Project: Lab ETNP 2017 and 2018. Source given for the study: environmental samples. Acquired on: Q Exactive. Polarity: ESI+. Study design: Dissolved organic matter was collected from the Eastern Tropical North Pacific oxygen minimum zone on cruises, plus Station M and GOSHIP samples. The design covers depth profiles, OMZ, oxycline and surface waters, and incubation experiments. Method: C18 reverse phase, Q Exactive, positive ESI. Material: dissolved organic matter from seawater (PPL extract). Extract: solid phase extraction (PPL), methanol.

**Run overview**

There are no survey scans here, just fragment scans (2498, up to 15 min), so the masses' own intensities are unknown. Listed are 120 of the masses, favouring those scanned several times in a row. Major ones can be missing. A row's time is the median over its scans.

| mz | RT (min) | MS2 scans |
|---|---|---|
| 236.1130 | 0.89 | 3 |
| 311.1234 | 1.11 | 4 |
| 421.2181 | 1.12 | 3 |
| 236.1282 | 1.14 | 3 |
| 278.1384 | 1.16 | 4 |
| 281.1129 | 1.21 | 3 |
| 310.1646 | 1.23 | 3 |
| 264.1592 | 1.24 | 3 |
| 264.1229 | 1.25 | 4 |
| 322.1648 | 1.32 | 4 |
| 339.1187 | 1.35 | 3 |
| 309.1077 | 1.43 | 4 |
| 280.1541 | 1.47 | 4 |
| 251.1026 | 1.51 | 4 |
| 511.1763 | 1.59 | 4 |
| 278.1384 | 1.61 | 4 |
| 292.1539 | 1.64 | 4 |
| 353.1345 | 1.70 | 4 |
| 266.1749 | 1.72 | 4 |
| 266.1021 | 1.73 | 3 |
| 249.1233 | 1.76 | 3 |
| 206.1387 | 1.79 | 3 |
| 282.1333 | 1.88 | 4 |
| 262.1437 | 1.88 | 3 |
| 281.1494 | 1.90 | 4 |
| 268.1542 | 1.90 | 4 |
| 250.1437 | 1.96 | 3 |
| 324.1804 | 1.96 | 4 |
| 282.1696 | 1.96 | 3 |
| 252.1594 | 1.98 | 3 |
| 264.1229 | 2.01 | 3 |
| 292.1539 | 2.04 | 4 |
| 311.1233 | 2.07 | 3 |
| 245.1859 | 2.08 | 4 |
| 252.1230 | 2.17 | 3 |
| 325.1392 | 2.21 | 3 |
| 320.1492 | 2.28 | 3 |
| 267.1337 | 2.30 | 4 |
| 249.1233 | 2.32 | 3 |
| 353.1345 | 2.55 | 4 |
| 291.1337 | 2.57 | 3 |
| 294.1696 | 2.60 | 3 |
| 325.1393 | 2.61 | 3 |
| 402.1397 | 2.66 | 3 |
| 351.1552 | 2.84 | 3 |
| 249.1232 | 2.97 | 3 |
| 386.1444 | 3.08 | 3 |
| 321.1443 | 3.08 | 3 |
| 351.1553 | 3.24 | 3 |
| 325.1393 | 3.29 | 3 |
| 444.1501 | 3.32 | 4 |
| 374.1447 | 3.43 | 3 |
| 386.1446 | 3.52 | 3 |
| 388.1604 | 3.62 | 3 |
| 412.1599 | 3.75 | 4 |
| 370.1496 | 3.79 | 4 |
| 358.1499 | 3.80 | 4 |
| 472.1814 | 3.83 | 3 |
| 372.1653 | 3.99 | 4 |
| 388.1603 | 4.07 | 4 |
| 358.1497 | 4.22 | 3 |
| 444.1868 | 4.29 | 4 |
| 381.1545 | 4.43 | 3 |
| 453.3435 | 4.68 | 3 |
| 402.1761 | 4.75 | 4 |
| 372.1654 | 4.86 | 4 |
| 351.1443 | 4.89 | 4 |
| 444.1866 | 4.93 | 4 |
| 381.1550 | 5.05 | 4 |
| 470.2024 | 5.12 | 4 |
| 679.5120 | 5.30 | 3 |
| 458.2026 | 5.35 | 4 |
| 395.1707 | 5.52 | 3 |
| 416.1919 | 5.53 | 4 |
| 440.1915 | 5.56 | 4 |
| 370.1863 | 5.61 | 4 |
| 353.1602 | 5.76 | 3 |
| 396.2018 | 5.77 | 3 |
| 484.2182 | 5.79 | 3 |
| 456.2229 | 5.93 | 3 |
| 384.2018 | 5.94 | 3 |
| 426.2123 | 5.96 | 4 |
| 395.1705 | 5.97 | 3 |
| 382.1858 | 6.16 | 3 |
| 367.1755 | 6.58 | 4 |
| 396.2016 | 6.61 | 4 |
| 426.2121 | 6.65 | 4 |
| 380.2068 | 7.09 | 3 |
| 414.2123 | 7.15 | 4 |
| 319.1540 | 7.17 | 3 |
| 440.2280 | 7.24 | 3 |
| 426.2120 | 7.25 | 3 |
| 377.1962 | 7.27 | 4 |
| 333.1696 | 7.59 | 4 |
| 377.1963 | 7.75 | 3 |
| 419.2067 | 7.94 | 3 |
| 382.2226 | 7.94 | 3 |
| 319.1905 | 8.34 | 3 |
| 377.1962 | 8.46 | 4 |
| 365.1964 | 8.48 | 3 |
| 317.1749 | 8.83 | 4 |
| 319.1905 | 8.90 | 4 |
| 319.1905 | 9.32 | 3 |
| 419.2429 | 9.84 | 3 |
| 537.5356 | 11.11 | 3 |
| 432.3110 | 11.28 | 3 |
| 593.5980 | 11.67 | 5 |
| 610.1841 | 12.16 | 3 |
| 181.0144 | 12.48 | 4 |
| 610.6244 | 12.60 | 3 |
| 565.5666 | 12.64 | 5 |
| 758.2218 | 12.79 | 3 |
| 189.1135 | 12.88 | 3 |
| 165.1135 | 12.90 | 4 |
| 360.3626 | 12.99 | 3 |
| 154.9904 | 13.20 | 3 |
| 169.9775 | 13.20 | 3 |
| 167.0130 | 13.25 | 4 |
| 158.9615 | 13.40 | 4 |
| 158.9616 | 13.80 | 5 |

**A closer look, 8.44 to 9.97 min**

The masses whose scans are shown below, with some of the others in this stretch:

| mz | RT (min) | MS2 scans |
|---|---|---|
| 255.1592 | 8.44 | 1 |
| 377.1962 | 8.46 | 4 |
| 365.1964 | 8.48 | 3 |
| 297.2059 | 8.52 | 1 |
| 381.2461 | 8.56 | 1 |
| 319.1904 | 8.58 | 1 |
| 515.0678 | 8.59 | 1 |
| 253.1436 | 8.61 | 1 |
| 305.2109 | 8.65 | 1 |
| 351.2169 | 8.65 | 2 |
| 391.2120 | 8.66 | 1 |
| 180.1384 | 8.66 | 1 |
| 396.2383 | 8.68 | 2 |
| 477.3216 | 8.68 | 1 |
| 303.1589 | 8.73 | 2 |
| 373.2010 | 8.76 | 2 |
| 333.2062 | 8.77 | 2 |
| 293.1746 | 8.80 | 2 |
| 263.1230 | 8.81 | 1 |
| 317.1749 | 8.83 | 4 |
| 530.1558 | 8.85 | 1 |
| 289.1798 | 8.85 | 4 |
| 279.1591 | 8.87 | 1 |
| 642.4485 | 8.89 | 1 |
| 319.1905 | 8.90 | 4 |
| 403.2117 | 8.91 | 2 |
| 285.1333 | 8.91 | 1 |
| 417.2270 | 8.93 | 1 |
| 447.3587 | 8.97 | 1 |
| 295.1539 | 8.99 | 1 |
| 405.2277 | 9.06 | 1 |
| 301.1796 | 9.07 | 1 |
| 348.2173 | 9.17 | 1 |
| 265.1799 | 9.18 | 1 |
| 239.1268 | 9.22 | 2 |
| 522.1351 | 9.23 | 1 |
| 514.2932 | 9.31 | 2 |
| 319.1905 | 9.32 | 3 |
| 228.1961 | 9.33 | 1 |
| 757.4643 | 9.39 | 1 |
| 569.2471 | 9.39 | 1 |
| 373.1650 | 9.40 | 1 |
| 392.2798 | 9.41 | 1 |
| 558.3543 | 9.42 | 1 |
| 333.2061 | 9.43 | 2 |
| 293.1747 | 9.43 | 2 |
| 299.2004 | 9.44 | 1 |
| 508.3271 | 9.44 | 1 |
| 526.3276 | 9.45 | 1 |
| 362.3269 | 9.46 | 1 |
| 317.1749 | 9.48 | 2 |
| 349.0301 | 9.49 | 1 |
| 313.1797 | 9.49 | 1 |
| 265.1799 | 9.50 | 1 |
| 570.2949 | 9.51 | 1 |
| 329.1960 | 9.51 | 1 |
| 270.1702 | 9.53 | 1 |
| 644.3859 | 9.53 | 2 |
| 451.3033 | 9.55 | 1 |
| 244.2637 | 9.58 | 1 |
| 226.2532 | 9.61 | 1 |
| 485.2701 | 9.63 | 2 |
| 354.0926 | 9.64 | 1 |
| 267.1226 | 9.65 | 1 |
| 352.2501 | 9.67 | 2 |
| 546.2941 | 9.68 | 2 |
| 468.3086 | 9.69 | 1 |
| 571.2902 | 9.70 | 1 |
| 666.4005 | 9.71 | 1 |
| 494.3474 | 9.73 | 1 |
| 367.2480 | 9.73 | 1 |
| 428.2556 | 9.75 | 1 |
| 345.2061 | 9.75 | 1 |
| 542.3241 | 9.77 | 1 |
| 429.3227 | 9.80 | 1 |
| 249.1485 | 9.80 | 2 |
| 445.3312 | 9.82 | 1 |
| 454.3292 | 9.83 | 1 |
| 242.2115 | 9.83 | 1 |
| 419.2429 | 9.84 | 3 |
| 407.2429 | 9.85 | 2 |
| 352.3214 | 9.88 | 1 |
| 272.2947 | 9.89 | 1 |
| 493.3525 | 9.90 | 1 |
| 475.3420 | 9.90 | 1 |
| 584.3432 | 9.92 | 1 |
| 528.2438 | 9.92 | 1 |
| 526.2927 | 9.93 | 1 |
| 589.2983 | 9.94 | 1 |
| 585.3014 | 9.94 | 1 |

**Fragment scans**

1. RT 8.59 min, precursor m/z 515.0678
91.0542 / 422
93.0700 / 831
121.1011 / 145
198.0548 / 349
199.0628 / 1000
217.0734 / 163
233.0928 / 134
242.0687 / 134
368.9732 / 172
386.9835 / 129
Ion C17H25BrFN2O10+; neutral C17H24BrFN2O10, RDBE 6; structure open.
Fragment ions: 91.0542 C7H7+ | 93.0700 C7H9+ | 121.1011 C9H13+ | 198.0548 C12H8NO2+ | 199.0628 C12H9NO2+• | 217.0734 C12H11NO3+• | 368.9732 C10H11BrFN2O7+ | 386.9835 C10H13BrFN2O8+

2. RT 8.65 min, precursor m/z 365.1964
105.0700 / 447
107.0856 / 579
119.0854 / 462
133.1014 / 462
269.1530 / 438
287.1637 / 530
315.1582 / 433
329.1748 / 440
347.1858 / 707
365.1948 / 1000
Likely formula C20H28O6 ([M+H]+, ion C20H29O6+). Confidence 0.95.
Fragment ions: 105.0700 C8H9+ | 107.0856 C8H11+ | 119.0854 C9H11+ | 269.1530 C18H21O2+ | 287.1637 C18H23O3+ (loss of C2H6O3) | 315.1582 C19H23O4+ | 329.1748 C20H25O4+ (loss of 2 H2O) | 347.1858 C20H27O5+ (loss of H2O) | 365.1948 C20H29O6+ (precursor)

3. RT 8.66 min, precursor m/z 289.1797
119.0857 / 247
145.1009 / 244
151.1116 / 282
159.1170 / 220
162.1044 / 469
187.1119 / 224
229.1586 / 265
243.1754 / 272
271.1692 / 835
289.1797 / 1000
Composition C18H25O3+; not identified further. Confidence 0.99.
Fragment ions: 119.0857 C9H11+ | 151.1116 C10H15O+ | 159.1170 C12H15+ | 162.1044 C11H14O+• | 187.1119 C13H15O+ | 229.1586 C16H21O+ (loss of C2H4O2) | 271.1692 C18H23O2+ (loss of H2O) | 289.1797 C18H25O3+ (precursor)

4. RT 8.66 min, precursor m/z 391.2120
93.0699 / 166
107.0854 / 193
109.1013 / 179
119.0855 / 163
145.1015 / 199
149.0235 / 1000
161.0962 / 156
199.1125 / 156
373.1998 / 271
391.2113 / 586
Composition C22H31O6+; not identified further. Confidence 1.00.
Fragment ions: 93.0699 C7H9+ | 107.0854 C8H11+ | 109.1013 C8H13+ | 119.0855 C9H11+ | 149.0235 C8H5O3+ | 161.0962 C11H13O+ | 199.1125 C14H15O+ | 373.1998 C22H29O5+ (loss of H2O) | 391.2113 C22H31O6+ (precursor)

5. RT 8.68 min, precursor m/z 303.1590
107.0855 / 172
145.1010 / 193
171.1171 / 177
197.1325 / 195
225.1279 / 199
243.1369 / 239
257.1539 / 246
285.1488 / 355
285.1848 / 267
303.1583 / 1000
Composition C18H23O4+; not identified further. Confidence 1.00.
Fragment ions: 107.0855 C8H11+ | 171.1171 C13H15+ | 197.1325 C15H17+ | 225.1279 C16H17O+ (loss of C2H6O3) | 243.1369 C16H19O2+ (loss of C2H4O2) | 257.1539 C17H21O2+ (loss of CH2O2) | 285.1488 C18H21O3+ (loss of H2O) | 303.1583 C18H23O4+ (precursor)

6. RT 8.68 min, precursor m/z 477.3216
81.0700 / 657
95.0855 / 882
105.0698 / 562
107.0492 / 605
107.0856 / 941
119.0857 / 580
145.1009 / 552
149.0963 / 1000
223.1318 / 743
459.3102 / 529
Composition C28H45O6+; not identified further. Confidence 1.00. Class: Prenol lipids.
Fragment ions: 81.0700 C6H9+ | 95.0855 C7H11+ | 105.0698 C8H9+ | 107.0492 C7H7O+ | 107.0856 C8H11+ | 119.0857 C9H11+ | 149.0963 C10H13O+ | 223.1318 C13H19O3+ | 459.3102 C28H43O5+ (loss of H2O)

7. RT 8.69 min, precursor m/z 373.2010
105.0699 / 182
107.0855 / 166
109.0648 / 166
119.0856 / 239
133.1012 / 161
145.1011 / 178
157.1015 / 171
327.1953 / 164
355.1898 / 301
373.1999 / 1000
Composition C22H29O5+; not identified further. Confidence 1.00.
Fragment ions: 105.0699 C8H9+ | 107.0855 C8H11+ | 109.0648 C7H9O+ | 119.0856 C9H11+ | 157.1015 C12H13+ | 327.1953 C21H27O3+ (loss of CH2O2) | 355.1898 C22H27O4+ (loss of H2O) | 373.1999 C22H29O5+ (precursor)

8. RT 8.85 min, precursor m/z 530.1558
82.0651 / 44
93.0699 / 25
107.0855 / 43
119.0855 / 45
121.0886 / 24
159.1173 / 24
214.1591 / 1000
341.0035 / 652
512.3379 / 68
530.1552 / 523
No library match. Candidate ion formulas, none certain: C28H24N3O8+ 0.25.

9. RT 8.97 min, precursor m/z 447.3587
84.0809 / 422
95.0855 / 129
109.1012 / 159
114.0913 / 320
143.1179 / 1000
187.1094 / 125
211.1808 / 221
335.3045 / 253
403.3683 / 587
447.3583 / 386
Likely formula C27H46N2O3 ([M+H]+, ion C27H47N2O3+). Confidence 0.91.
Fragment ions: 84.0809 C5H10N+ | 95.0855 C7H11+ | 109.1012 C8H13+ | 114.0913 C6H12NO+ | 143.1179 C7H15N2O+ | 211.1808 C12H23N2O+ | 403.3683 C26H47N2O+ (loss of CO2) | 447.3583 C27H47N2O3+ (precursor)

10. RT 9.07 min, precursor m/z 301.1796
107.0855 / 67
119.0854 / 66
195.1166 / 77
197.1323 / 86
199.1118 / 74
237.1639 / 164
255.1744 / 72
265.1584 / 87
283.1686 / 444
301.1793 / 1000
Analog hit: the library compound | C=C1C(=O)OC2C1CCC(C)C(CCC(=O)O)C2(C)O | [M+H-2H2O]+ | delta +54.0470 | +C4H6. Ion formula C19H25O3+. Treat the relationship as a lead only.
Fragment ions: 119.0854 C9H11+ | 195.1166 C15H15+ | 197.1323 C15H17+ | 199.1118 C14H15O+ | 237.1639 C18H21+ (loss of CH2O2 + H2O) | 255.1744 C18H23O+ (loss of CH2O2) | 265.1584 C19H21O+ (loss of 2 H2O) | 283.1686 C19H23O2+ (loss of H2O) | 301.1793 C19H25O3+ (precursor)

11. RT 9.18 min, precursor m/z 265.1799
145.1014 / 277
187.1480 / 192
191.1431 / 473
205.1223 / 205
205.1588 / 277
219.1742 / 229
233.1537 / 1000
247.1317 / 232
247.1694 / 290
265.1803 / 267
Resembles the [M+H]+ spectrum of 9a-hydroxy-3,4a,5-trimethyl-5,6,7,8,8a,9-hexahydro-4H-benzo[f][1]benzofuran-2-one (CC1=C2CC3(C)C(C)CCCC3CC2(O)OC1=O, m/z 251.1642); the precursor differs by +CH2. Likely C16H24O3, observed as [M+H]+. The link is tentative.
Fragment ions: 187.1480 C14H19+ (loss of C2H6O3) | 205.1223 C13H17O2+ (loss of C3H8O) | 205.1588 C14H21O+ (loss of C2H4O2) | 219.1742 C15H23O+ (loss of CH2O2) | 233.1537 C15H21O2+ (loss of CH4O) | 247.1694 C16H23O2+ (loss of H2O) | 265.1803 C16H25O3+ (precursor)

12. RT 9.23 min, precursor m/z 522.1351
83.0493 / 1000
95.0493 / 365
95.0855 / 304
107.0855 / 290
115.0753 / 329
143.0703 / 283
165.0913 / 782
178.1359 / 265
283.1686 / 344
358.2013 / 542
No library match. No formula scored well. Small ions: 165.0913 C10H13O2+, 143.0703 C7H11O3+, 115.0753 C6H11O2+, 107.0855 C8H11+, 95.0855 C7H11+, 95.0493 C6H7O+, 83.0493 C5H7O+.

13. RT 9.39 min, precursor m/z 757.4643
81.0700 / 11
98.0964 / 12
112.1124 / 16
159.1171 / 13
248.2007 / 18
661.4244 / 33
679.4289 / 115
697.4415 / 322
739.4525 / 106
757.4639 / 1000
Likely formula C42H64N2O10 ([M+H]+, ion C42H65N2O10+). Confidence 0.73.
Structure candidates for C42H64N2O10 [M+H]+, most likely first: CNCCNCC1(O)C2OC(=O)C=C2C2C(CC3(O)C2(C)CCC2C3(O)CC3CC(C(C)C4CCCC4)CCC4C(O)CCC2(C=O)C34OC(C)=O)C1O (in silico): 0.05 | CNCCNCC1(O)C2OC(=O)C=C2C2C(CC3(OC(C)=O)C2(C)CCC2C3(O)CC3CC(C(C)C4CCCC4)CCC4C(O)CCC2(C=O)C34O)C1O (in silico): 0.03 | CNCCNCC1(O)C2OC(=O)C=C2C2C(CC3(O)C2(C)CCC2C3(O)CC3CC(C(C)C4CCCC4)CCC4C(OC(C)=O)CCC2(C=O)C34O)C1O (in silico): 0.03 | something else: 0.89
Fragment ions: 112.1124 C7H14N+ | 159.1171 C12H15+ | 248.2007 C16H26NO+ | 679.4289 C37H61NO10+• | 697.4415 C40H61N2O8+ (loss of C2H4O2) | 739.4525 C42H63N2O9+ (loss of H2O) | 757.4639 C42H65N2O10+ (precursor)

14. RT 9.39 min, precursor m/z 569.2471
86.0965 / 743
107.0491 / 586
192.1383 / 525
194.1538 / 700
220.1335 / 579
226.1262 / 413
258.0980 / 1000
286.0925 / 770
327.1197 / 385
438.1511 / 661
Likely formula C26H40N4O6S2 ([M+H]+, ion C26H41N4O6S2+). Confidence 0.79.
Fragment ions: 86.0965 C5H12N+ | 107.0491 C7H7O+ | 192.1383 C12H18NO+ | 194.1538 C12H20NO+ | 220.1335 C13H18NO2+ | 226.1262 C12H20NOS+ | 286.0925 C13H20NO2S2+ | 438.1511 C20H28N3O4S2+

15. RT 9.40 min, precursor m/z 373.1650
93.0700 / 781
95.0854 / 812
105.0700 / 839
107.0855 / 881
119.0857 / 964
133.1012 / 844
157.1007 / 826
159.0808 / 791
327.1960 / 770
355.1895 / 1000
Best ion formula, uncertain: C21H25O6+. May be an in-source fragment. Confidence 0.79.
Fragment ions: 93.0700 C7H9+ | 95.0854 C7H11+ | 105.0700 C8H9+ | 107.0855 C8H11+ | 119.0857 C9H11+ | 157.1007 C12H13+ | 159.0808 C11H11O+

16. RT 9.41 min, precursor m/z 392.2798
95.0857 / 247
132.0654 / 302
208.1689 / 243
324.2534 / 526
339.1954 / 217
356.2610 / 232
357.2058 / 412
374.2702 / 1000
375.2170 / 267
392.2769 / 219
Composition C23H38NO4+; not identified further. Confidence 0.98.
Fragment ions: 95.0857 C7H11+ | 132.0654 C5H10NO3+ | 208.1689 C13H22NO+ | 324.2534 C19H34NO3+ (loss of C4H4O) | 392.2769 C23H38NO4+ (precursor)

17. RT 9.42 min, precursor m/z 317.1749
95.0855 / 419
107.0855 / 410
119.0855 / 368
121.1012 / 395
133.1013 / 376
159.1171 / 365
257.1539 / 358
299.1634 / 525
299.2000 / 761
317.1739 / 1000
Composition C19H25O4+; not identified further. A better scan would help confirm this. Confidence 0.97.
Fragment ions: 95.0855 C7H11+ | 107.0855 C8H11+ | 119.0855 C9H11+ | 121.1012 C9H13+ | 159.1171 C12H15+ | 257.1539 C17H21O2+ (loss of C2H4O2) | 299.1634 C19H23O3+ (loss of H2O) | 317.1739 C19H25O4+ (precursor)

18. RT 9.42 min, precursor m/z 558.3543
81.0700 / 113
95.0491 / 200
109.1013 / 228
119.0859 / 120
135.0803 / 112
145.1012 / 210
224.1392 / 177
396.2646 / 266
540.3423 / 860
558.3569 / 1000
Best ion formula, uncertain: C31H48N3O6+. Confidence 0.81.
Structure candidates for C31H47N3O6 [M+H]+, most likely first: CCCC(NC(=O)C(C)NC(=O)CON=C1C=C2CCC3C(CCC4(C)C(C(C)=O)CCC34)C2(C)CC1)C(=O)O: 0.20 | something else: 0.80
Fragment ions: 81.0700 C6H9+ | 95.0491 C6H7O+ | 109.1013 C8H13+ | 119.0859 C9H11+ | 135.0803 C9H11O+ | 224.1392 C11H18N3O2+ | 396.2646 C24H34N3O2+ | 540.3423 C31H46N3O5+ (loss of H2O) | 558.3569 C31H48N3O6+ (precursor)

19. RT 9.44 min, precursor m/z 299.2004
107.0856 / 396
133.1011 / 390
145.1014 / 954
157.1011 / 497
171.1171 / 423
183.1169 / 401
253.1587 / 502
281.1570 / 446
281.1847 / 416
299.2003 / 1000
Composition C20H27O2+; not identified further. Confidence 1.00.
Fragment ions: 107.0856 C8H11+ | 157.1011 C12H13+ | 171.1171 C13H15+ | 183.1169 C14H15+ | 253.1587 C18H21O+ (loss of C2H6O) | 299.2003 C20H27O2+ (precursor)

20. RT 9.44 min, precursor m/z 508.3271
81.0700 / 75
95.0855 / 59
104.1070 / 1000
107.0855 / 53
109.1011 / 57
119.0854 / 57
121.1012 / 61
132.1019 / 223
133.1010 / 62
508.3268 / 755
Best ion formula, uncertain: C28H46NO7+. This spectrum alone may not be enough to confirm it. Confidence 0.72.
Fragment ions: 81.0700 C6H9+ | 95.0855 C7H11+ | 104.1070 C5H14NO+ | 107.0855 C8H11+ | 109.1011 C8H13+ | 119.0854 C9H11+ | 121.1012 C9H13+ | 132.1019 C6H14NO2+ | 508.3268 C28H46NO7+ (precursor)

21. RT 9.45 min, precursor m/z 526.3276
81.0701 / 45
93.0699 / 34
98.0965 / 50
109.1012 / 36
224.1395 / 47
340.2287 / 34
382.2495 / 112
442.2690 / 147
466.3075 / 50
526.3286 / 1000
Composition C30H44N3O5+; not identified further. Confidence 0.95.
Fragment ions: 81.0701 C6H9+ | 93.0699 C7H9+ | 98.0965 C6H12N+ | 109.1012 C8H13+ | 224.1395 C11H18N3O2+ | 382.2495 C23H32N3O2+ | 442.2690 C25H36N3O4+ (loss of C5H8O) | 526.3286 C30H44N3O5+ (precursor)

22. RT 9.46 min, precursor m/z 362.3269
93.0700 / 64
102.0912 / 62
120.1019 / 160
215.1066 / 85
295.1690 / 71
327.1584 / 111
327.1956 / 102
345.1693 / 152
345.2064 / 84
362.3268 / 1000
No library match. No formula scored well. Small ions: 120.1019 C5H14NO2+, 102.0912 C5H12NO+, 93.0700 C7H9+.

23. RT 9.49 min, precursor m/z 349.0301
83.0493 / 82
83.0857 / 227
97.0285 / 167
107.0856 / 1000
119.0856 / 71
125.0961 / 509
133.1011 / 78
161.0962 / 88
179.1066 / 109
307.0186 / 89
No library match. No formula scored well. Small ions: 125.0961 C8H13O+, 119.0856 C9H11+, 107.0856 C8H11+, 97.0285 C5H5O2+, 83.0857 C6H11+, 83.0493 C5H7O+.

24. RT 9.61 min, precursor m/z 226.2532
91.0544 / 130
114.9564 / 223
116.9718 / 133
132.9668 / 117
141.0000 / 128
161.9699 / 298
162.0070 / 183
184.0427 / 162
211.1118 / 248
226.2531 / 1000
Composition C15H32N+; not identified further. This ion alone may not settle the call. Some main peaks are unassigned, so the spectrum may be mixed.

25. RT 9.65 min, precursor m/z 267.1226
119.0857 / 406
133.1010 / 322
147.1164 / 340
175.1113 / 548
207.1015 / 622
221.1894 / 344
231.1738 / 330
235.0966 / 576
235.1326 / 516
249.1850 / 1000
Best ion formula, uncertain: C14H19O5+. Confidence 0.81.
Fragment ions: 119.0857 C9H11+ | 147.1164 C11H15+ | 175.1113 C12H15O+ (loss of C2H4O4) | 207.1015 C12H15O3+ (loss of C2H4O2) | 235.0966 C13H15O4+ (loss of CH4O)

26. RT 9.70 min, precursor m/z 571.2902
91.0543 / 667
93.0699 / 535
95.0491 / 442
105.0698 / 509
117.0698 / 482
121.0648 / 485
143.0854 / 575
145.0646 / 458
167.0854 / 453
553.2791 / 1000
Composition C32H43O9+; not identified further. Confidence 0.96.
Fragment ions: 91.0543 C7H7+ | 93.0699 C7H9+ | 95.0491 C6H7O+ | 105.0698 C8H9+ | 117.0698 C9H9+ | 121.0648 C8H9O+ | 143.0854 C11H11+ | 145.0646 C10H9O+ | 167.0854 C13H11+ | 553.2791 C32H41O8+ (loss of H2O)

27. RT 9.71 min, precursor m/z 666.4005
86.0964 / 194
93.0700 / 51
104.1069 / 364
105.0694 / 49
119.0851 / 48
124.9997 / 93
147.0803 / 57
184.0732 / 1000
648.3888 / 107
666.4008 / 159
C32H61NO11P+ fits the precursor's mass; [M+H]+ of C32H60NO11P. Structure not assigned.
Fragment ions: 86.0964 C5H12N+ | 93.0700 C7H9+ | 104.1069 C5H14NO+ | 105.0694 C8H9+ | 119.0851 C9H11+ | 124.9997 C2H6O4P+ | 147.0803 C10H11O+ | 184.0732 C5H15NO4P+ | 648.3888 C32H59NO10P+ (loss of H2O) | 666.4008 C32H61NO11P+ (precursor)

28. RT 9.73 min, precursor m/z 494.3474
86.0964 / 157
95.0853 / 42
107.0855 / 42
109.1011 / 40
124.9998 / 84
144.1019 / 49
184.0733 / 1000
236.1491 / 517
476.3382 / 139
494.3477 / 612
Level 3: LDGTS 18:4 | C28H47NO6 | [M+H]+.
Fragment ions: 95.0853 C7H11+ | 107.0855 C8H11+ | 109.1011 C8H13+ | 144.1019 C7H14NO2+ | 236.1491 C10H22NO5+ | 476.3382 C28H46NO5+ (loss of H2O) | 494.3477 C28H48NO6+ (precursor)

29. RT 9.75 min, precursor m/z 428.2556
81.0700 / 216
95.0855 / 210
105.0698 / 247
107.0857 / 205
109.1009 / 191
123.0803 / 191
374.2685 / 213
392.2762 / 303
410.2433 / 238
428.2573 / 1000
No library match. No formula scored well. Small ions: 123.0803 C8H11O+, 109.1009 C8H13+, 107.0857 C8H11+, 105.0698 C8H9+, 95.0855 C7H11+, 81.0700 C6H9+.

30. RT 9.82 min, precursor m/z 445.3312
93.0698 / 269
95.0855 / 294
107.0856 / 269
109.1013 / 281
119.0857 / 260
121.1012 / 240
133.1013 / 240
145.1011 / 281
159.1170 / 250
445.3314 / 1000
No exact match. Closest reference: Orbifomitellic acid, CC(C)=CCCC(C)C1CCC2(C)C3=C(CCC12C)C1(C)CCC(O)C(C)(C(=O)O)C1CC3=O ([M+H]+ 471.3469), shifted by -26.0157 (-C2H2). Formula C28H44O4, [M+H]+. Most simply C2H2 fewer, position undetermined. The link is tentative.
Fragment ions: 93.0698 C7H9+ | 95.0855 C7H11+ | 107.0856 C8H11+ | 109.1013 C8H13+ | 119.0857 C9H11+ | 121.1012 C9H13+ | 159.1170 C12H15+ | 445.3314 C28H45O4+ (precursor)

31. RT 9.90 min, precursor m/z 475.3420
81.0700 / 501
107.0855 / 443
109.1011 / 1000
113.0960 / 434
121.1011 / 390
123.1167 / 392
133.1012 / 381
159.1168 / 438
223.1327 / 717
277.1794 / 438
Composition C29H47O5+; not identified further. Confidence 0.98.
Fragment ions: 81.0700 C6H9+ | 107.0855 C8H11+ | 109.1011 C8H13+ | 113.0960 C7H13O+ | 121.1011 C9H13+ | 123.1167 C9H15+ | 159.1168 C12H15+ | 223.1327 C13H19O3+ | 277.1794 C17H25O3+

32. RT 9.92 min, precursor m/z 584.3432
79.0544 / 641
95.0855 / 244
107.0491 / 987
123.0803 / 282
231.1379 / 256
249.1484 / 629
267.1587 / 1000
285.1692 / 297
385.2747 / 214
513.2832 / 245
Likely formula C30H46O10 ([M+NH4]+, ion C30H50NO10+). Confidence 0.98.
Fragment ions: 79.0544 C6H7+ | 95.0855 C7H11+ | 107.0491 C7H7O+ | 123.0803 C8H11O+ | 231.1379 C15H19O2+ | 249.1484 C15H21O3+ | 267.1587 C15H23O4+ | 285.1692 C15H25O5+ | 385.2747 C25H37O3+ | 513.2832 C30H41O7+

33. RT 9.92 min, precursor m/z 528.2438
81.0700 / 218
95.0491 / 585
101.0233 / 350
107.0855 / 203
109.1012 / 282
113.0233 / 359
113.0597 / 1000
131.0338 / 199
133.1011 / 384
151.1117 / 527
Best ion formula, uncertain: C25H38NO11+. Confidence 0.59.
Fragment ions: 81.0700 C6H9+ | 95.0491 C6H7O+ | 101.0233 C4H5O3+ | 107.0855 C8H11+ | 109.1012 C8H13+ | 113.0233 C5H5O3+ | 113.0597 C6H9O2+ | 131.0338 C5H7O4+ | 151.1117 C10H15O+

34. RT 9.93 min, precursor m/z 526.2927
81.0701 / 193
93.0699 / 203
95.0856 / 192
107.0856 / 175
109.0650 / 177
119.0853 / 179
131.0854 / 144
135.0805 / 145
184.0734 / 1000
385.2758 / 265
Composition C27H45NO7P+; not identified further. Confidence 0.99.
Fragment ions: 81.0701 C6H9+ | 93.0699 C7H9+ | 95.0856 C7H11+ | 107.0856 C8H11+ | 109.0650 C7H9O+ | 119.0853 C9H11+ | 131.0854 C10H11+ | 135.0805 C9H11O+ | 184.0734 C5H15NO4P+

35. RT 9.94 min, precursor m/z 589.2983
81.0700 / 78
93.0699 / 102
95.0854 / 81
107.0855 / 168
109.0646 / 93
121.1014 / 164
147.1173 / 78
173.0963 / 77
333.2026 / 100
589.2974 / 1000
Appears at about the same time as scan 32, and the two masses fit one molecule, C30H46O10, as [M+NH4]+ there and [M+Na]+ here. The ion is then C30H46NaO10+.
Fragment ions: 81.0700 C6H9+ | 93.0699 C7H9+ | 95.0854 C7H11+ | 107.0855 C8H11+ | 109.0646 C7H9O+ | 121.1014 C9H13+ | 147.1173 C11H15+ | 173.0963 C12H13O+ | 333.2026 C18H30NaO4+ | 589.2974 C30H46NaO10+ (precursor)

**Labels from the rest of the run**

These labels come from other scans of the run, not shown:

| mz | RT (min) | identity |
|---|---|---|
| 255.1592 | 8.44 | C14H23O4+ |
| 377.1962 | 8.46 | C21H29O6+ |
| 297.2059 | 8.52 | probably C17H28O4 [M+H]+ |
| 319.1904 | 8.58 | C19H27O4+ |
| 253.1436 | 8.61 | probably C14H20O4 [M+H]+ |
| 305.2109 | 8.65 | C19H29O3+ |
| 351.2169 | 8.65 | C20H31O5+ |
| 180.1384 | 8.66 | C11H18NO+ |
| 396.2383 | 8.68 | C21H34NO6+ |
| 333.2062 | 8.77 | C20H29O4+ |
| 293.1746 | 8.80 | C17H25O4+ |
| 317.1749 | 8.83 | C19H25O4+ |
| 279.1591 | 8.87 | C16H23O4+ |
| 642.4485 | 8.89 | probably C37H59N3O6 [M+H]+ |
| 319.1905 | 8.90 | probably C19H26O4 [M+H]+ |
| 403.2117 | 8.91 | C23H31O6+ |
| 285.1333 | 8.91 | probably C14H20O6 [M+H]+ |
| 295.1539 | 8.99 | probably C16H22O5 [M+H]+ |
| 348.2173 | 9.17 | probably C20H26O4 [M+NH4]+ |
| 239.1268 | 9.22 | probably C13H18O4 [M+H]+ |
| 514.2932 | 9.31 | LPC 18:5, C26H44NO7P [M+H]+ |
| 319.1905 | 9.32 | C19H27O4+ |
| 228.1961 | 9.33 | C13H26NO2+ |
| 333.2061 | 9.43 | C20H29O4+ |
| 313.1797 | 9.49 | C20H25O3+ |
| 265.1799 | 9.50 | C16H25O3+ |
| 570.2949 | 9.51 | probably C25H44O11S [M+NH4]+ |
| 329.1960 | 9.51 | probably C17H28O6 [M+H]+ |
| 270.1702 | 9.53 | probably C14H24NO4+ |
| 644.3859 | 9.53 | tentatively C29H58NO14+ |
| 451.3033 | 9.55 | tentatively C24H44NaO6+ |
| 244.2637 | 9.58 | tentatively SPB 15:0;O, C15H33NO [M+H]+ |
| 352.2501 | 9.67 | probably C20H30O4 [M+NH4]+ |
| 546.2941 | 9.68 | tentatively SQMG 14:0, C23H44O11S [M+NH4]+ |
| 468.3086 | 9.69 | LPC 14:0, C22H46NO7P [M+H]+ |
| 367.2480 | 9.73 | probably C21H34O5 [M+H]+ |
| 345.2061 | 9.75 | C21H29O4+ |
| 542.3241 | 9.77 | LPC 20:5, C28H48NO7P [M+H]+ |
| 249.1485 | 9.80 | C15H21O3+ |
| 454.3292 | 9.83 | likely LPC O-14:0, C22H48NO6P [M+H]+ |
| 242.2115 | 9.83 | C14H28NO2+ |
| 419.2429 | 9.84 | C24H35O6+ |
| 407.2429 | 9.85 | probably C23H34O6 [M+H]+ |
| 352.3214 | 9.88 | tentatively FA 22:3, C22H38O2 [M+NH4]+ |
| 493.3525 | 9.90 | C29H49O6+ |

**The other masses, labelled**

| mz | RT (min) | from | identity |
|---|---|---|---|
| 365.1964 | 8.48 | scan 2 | probably C20H28O6 [M+H]+ |
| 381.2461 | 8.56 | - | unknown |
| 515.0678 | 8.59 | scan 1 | C17H25BrFN2O10+ |
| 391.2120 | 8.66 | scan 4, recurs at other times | C22H31O6+ (perhaps background, or a peak's tail) |
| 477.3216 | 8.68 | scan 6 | C28H45O6+ |
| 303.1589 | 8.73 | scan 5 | C18H23O4+ |
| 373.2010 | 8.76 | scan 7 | C22H29O5+ |
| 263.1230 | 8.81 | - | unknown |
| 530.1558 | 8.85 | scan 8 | unknown |
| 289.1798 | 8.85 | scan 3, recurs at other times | C18H25O3+ (perhaps background, or a peak's tail) |
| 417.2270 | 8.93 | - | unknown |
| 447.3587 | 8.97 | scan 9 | probably C27H46N2O3 [M+H]+ |
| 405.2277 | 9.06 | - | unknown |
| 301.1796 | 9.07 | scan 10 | C19H25O3+ |
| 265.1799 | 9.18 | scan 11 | probably C16H24O3 [M+H]+ |
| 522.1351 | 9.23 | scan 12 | unknown |
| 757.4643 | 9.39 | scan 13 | probably C42H64N2O10 [M+H]+ |
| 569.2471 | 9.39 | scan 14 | probably C26H40N4O6S2 [M+H]+ |
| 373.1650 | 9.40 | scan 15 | tentatively C21H25O6+ |
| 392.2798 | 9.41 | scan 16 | C23H38NO4+ |
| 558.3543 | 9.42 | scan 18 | tentatively C31H48N3O6+ |
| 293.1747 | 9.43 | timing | probably [M+H-2H2O]+ of the molecule that gives 329.1960 (C17H28O6) |
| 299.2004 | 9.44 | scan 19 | C20H27O2+ |
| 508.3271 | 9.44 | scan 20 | tentatively C28H46NO7+ |
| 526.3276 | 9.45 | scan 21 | C30H44N3O5+ |
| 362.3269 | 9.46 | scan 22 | unknown |
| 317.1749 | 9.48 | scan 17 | probably C19H25O4+ |
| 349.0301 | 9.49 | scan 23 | unknown |
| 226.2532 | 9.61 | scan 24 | probably C15H32N+ (the spectrum may be mixed) |
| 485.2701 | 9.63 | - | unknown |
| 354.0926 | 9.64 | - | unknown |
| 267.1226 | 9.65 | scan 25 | tentatively C14H19O5+ |
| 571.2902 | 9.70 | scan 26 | C32H43O9+ |
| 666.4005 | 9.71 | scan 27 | probably C32H60NO11P [M+H]+ |
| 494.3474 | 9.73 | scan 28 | LDGTS 18:4, C28H47NO6 [M+H]+ |
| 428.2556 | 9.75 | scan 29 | unknown |
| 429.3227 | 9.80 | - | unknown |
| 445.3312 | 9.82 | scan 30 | probably C28H44O4 [M+H]+ |
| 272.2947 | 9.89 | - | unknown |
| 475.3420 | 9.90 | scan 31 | C29H47O5+ |
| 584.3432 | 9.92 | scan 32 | probably C30H46O10 [M+NH4]+ |
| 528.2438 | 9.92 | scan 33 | tentatively C25H38NO11+ |
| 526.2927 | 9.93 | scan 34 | C27H45NO7P+ |
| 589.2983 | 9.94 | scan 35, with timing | probably [M+Na]+ of the molecule that gives 584.3432 (C30H46O10) |
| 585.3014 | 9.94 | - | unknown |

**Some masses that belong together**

- At 9.51 min, 2 masses probably come from one molecule, C17H28O6: 329.1960 [M+H]+ and 293.1747 [M+H-2H2O]+.
- At 9.92 min, 2 masses probably come from one molecule, C30H46O10: 584.3432 [M+NH4]+ and 589.2983 [M+Na]+.